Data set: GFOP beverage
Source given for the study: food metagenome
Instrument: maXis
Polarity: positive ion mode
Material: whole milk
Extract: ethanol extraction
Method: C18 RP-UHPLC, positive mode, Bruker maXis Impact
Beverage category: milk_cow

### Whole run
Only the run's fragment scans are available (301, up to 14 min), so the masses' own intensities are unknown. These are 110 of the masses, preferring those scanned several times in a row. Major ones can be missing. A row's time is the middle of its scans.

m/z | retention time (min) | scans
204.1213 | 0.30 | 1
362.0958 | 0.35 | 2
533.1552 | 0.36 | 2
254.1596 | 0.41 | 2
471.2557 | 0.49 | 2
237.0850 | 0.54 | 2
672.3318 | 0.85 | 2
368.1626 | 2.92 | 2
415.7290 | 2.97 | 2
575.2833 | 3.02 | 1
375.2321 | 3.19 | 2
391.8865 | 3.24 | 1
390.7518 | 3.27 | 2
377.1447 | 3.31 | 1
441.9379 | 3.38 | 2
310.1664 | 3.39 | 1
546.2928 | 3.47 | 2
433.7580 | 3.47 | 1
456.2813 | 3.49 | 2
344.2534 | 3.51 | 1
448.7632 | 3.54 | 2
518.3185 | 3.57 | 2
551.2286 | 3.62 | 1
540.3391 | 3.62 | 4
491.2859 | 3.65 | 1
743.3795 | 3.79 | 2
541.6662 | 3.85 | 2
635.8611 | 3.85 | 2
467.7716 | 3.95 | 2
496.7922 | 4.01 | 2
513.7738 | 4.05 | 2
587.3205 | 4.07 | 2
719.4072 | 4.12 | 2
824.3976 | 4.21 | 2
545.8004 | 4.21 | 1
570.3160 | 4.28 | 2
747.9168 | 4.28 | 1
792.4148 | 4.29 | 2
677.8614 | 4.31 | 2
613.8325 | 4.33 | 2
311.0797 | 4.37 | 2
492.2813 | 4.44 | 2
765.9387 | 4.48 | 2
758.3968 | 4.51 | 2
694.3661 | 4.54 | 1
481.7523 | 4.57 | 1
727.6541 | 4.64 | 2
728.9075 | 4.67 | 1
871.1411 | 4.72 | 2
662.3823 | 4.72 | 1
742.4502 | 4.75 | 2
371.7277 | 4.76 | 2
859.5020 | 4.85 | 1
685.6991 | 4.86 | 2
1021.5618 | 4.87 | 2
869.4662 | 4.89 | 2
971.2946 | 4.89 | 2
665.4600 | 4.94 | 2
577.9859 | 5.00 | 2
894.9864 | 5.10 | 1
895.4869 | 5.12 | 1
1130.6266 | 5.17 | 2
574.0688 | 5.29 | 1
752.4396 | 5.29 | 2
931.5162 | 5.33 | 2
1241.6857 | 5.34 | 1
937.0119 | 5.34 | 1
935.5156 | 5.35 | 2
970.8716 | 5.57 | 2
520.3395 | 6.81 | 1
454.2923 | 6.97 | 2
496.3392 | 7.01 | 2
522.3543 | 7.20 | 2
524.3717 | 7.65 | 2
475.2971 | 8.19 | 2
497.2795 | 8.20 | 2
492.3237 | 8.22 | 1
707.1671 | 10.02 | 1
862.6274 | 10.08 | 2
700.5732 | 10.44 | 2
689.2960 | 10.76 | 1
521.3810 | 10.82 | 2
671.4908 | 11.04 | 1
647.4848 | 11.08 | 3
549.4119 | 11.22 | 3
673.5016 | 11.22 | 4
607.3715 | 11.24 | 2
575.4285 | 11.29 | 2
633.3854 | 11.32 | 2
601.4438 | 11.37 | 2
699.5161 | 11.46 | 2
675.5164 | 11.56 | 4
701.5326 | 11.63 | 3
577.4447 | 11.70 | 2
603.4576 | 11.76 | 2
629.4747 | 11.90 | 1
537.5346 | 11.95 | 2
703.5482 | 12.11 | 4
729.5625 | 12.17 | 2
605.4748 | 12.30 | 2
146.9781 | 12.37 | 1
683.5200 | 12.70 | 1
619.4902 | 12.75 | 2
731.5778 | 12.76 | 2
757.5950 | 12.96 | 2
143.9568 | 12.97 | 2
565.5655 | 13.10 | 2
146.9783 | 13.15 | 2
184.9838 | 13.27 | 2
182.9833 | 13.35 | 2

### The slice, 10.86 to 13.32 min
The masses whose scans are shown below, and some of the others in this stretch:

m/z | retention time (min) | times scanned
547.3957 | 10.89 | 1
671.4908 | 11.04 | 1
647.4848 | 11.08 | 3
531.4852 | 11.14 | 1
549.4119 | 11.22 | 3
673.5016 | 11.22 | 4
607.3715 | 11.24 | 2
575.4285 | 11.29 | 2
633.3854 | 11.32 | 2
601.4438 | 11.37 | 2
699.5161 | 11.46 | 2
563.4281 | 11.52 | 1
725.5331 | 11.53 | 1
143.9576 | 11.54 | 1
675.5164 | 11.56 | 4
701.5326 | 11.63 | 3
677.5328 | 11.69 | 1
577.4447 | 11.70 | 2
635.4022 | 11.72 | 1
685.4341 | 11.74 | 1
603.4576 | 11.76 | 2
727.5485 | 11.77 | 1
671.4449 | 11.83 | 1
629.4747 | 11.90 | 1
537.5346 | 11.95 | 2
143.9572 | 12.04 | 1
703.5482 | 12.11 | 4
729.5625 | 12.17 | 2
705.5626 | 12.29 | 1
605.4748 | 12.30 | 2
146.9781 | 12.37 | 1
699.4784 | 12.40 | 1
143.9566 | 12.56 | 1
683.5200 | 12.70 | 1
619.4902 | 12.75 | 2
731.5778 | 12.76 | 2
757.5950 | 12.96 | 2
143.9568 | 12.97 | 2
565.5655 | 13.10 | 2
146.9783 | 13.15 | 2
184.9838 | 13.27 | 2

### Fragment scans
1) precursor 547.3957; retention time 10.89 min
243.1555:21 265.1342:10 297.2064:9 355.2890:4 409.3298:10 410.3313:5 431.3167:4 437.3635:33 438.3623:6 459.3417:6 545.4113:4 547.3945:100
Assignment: Ion formula probably C31H56NaO6+. This scan alone may not settle the call.

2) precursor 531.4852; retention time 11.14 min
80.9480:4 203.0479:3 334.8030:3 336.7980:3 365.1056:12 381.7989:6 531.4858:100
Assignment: Ion formula C32H64N2NaO2+; adduct and structure open. This ion alone may not settle the call.

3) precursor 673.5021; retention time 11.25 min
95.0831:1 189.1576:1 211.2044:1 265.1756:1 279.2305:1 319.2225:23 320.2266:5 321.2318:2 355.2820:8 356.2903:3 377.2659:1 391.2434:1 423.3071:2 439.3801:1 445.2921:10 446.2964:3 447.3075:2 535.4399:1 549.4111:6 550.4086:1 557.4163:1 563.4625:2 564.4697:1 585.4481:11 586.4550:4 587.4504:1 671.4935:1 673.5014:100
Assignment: Ion formula probably C39H70NaO7+.
Fragment ions: 265.1756 C14H26NaO3+ | 279.2305 C18H31O2+ | 355.2820 C21H39O4+ | 445.2921 C25H42NaO5+ | 557.4163 C33H58NaO5+ | 673.5014 C39H70NaO7+ (precursor)

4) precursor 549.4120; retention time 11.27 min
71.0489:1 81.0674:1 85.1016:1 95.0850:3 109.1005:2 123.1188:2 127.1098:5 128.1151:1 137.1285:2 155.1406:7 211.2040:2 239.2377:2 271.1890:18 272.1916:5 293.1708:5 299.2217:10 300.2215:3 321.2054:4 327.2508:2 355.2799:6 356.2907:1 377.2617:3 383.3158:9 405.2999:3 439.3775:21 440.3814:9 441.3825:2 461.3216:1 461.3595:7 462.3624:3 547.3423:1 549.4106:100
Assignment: Ion formula probably C31H58NaO6+.
Fragment ions: 71.0489 C4H7O+ | 85.1016 C6H13+ | 95.0850 C7H11+ | 109.1005 C8H13+ | 127.1098 C8H15O+ | 211.2040 C14H27O+ | 271.1890 C15H27O4+ | 327.2508 C19H35O4+ | 377.2617 C21H38NaO4+ | 439.3775 C27H51O4+ | 461.3216 C26H46NaO5+ | 549.4106 C31H58NaO6+ (precursor)

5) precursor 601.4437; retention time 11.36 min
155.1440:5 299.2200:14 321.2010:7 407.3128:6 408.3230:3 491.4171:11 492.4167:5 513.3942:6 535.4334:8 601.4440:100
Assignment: Ion formula probably C35H62NaO6+.
Fragment ions: 299.2200 C17H31O4+ | 321.2010 C17H30NaO4+ | 408.3230 C25H44O4+• | 491.4171 C33H56NaO+ | 492.4167 C31H56O4+• | 535.4334 C33H59O5+ | 601.4440 C35H62NaO6+ (precursor)

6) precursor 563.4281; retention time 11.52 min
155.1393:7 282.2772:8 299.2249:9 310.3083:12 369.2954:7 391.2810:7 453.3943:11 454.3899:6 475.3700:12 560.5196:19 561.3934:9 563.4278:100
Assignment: Ion formula probably C32H60NaO6+.

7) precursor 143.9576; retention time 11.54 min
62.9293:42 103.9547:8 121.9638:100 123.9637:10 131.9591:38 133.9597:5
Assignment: Likely inorganic or metal-containing ion. (p = 0.80)

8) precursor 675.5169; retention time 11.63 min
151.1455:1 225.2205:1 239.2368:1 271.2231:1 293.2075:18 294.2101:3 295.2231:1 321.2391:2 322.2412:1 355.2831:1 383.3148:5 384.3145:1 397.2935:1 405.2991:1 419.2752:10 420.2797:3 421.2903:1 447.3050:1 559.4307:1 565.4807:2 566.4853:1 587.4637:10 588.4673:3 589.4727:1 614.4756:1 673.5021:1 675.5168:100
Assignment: Ion formula probably C39H72NaO7+.
Fragment ions: 239.2368 C16H31O+ | 383.3148 C23H43O4+ | 397.2935 C23H41O5+ | 405.2991 C25H41O4+ | 419.2752 C23H40NaO5+ | 565.4807 C35H65O5+ | 675.5168 C39H72NaO7+ (precursor)

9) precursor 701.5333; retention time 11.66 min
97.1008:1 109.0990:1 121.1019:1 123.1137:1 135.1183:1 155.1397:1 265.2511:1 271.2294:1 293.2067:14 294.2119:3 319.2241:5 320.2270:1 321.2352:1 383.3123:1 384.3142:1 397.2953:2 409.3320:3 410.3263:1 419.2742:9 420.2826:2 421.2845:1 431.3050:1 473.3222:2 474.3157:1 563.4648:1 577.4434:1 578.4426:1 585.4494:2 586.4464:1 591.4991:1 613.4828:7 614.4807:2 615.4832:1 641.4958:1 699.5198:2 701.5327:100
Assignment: Ion formula probably C41H74NaO7+.
Fragment ions: 97.1008 C7H13+ | 265.2511 C18H33O+ | 293.2067 C16H30NaO3+ | 473.3222 C27H46NaO5+ | 563.4648 C35H63O5+ | 614.4807 C37H67NaO5+• | 701.5327 C41H74NaO7+ (precursor)

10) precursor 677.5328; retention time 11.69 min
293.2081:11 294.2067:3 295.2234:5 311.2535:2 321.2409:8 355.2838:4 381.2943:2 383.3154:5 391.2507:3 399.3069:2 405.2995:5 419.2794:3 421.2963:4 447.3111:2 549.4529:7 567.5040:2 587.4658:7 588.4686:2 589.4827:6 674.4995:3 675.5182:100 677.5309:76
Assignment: Ion formula probably C39H74NaO7+. This scan alone may not settle the call.

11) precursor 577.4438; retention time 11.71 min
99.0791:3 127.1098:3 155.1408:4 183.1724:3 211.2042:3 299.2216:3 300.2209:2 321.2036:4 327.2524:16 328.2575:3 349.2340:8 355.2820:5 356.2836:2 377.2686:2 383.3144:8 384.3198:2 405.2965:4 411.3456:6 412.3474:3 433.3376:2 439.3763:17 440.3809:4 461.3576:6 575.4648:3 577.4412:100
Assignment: Ion formula probably C33H62NaO6+.
Fragment ions: 99.0791 C6H11O+ | 127.1098 C8H15O+ | 155.1408 C10H19O+ | 183.1724 C12H23O+ | 211.2042 C14H27O+ | 299.2216 C17H31O4+ | 327.2524 C19H35O4+ | 349.2340 C19H34NaO4+ | 355.2820 C21H39O4+ | 383.3144 C23H43O4+ | 405.2965 C23H42NaO4+ | 411.3456 C25H47O4+ | 439.3763 C27H51O4+ | 461.3576 C27H50NaO4+ | 577.4412 C33H62NaO6+ (precursor)

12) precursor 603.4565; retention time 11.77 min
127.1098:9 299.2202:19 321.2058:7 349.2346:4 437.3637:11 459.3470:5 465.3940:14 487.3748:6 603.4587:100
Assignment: Ion formula probably C35H64NaO6+.
Fragment ions: 127.1098 C8H15O+ | 299.2202 C17H31O4+ | 321.2058 C19H29O4+ | 487.3748 C29H52NaO4+ | 603.4587 C35H64NaO6+ (precursor)

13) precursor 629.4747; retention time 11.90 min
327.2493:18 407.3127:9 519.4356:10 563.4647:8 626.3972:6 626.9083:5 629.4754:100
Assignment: Ion formula probably C37H66NaO6+.
Fragment ions: 563.4647 C35H63O5+ | 629.4754 C37H66NaO6+ (precursor)

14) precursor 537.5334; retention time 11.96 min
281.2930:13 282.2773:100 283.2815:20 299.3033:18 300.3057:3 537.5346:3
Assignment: [M+H]+ of C34H68N2O2; a weak lead is N-[2-(hexadecanoylamino)ethyl]hexadecanamide, CCCCCCCCCCCCCCCC(=O)NCCNC(=O)CCCCCCCCCCCCCCC or something close to it. (p = 0.68). Class: Fatty Acyls.
Fragment ions: 281.2930 C18H37N2+ | 282.2773 C18H36NO+ | 299.3033 C18H39N2O+ | 537.5346 C34H69N2O2+ (precursor)

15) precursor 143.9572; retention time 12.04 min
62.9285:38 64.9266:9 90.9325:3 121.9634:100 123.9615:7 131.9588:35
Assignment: Likely inorganic or metal-containing ion. (p = 0.80)

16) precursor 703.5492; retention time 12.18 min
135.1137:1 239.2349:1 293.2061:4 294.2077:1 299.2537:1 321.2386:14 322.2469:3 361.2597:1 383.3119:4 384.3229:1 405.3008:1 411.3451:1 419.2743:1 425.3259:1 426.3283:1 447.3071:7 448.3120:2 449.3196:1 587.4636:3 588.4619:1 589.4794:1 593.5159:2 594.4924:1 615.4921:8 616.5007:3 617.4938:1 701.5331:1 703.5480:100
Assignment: Ion formula probably C41H76NaO7+.
Fragment ions: 239.2349 C16H31O+ | 293.2061 C16H30NaO3+ | 411.3451 C25H47O4+ | 419.2743 C23H40NaO5+ | 425.3259 C25H45O5+ | 447.3071 C25H44NaO5+ | 449.3196 C25H46NaO5+ | 587.4636 C35H64NaO5+ | 703.5480 C41H76NaO7+ (precursor)

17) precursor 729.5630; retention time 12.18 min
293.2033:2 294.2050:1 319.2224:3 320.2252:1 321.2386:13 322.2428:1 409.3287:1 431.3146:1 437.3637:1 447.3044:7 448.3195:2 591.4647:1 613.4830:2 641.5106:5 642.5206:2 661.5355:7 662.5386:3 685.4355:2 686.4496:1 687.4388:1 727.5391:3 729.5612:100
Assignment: Ion formula probably C43H78NaO7+.
Fragment ions: 431.3146 C27H43O4+ | 642.5206 C41H70O5+• | 729.5612 C43H78NaO7+ (precursor)

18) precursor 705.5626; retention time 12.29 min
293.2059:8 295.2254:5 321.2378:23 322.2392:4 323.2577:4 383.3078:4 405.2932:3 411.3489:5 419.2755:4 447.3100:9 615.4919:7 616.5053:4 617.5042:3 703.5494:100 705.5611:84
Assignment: Ion formula probably C41H78NaO7+. This scan alone may not settle the call.

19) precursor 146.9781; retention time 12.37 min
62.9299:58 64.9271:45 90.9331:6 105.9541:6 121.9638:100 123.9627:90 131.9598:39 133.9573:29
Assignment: Likely inorganic or metal-containing ion. (p = 0.80)

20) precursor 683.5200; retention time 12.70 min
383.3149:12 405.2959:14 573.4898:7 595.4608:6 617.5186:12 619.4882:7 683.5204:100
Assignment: Ion formula probably C41H72NaO6+.
Fragment ions: 383.3149 C23H43O4+ | 683.5204 C41H72NaO6+ (precursor)

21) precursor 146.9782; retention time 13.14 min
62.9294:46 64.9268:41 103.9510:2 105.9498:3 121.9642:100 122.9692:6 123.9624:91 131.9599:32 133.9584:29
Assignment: Likely inorganic or metal-containing ion. (p = 0.80)

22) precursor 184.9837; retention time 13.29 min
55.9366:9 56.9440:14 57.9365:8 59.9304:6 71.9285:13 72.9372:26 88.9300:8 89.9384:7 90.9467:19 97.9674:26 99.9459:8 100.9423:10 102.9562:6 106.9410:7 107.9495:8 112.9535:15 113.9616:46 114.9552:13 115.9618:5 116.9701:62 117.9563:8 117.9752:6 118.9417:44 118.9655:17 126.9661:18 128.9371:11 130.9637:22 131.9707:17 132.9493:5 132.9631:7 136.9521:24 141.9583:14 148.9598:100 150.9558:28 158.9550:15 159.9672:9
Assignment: Likely inorganic or metal-containing ion. (p = 0.80)

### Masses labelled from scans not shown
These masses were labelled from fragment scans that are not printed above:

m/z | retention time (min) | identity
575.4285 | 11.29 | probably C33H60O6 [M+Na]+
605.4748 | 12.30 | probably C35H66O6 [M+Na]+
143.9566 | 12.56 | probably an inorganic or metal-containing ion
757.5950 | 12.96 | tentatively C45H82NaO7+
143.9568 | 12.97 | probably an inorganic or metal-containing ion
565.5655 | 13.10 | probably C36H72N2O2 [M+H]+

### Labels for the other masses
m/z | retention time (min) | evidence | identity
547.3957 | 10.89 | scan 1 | tentatively C31H56NaO6+
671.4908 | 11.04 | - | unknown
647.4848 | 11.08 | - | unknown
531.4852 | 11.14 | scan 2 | probably C32H64N2NaO2+
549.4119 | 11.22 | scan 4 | tentatively C31H58NaO6+
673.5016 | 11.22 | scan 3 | tentatively C39H70NaO7+
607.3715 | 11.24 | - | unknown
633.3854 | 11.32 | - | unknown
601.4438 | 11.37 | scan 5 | tentatively C35H62NaO6+
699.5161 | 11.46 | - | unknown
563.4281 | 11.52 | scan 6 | tentatively C32H60NaO6+
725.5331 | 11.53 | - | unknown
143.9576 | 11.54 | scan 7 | probably an inorganic or metal-containing ion
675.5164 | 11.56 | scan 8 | tentatively C39H72NaO7+
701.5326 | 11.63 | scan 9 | tentatively C41H74NaO7+
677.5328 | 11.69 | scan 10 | tentatively C39H74NaO7+
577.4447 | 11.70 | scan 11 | tentatively C33H62NaO6+
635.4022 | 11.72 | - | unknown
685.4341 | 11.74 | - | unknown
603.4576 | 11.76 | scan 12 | tentatively C35H64NaO6+
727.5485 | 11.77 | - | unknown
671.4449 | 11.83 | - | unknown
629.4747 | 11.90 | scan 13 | tentatively C37H66NaO6+
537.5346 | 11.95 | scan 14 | tentatively N-[2-(hexadecanoylamino)ethyl]hexadecanamide or an isomer, C34H68N2O2 [M+H]+, usually a lab contaminant
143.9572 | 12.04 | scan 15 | probably an inorganic or metal-containing ion
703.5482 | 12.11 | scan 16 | tentatively C41H76NaO7+
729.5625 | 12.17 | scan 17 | tentatively C43H78NaO7+
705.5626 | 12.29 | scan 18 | tentatively C41H78NaO7+
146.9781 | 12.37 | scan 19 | probably an inorganic or metal-containing ion
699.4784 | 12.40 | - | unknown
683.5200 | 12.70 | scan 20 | tentatively C41H72NaO6+
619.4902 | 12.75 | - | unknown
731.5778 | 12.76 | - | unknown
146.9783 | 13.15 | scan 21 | probably an inorganic or metal-containing ion
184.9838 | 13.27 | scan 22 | probably an inorganic or metal-containing ion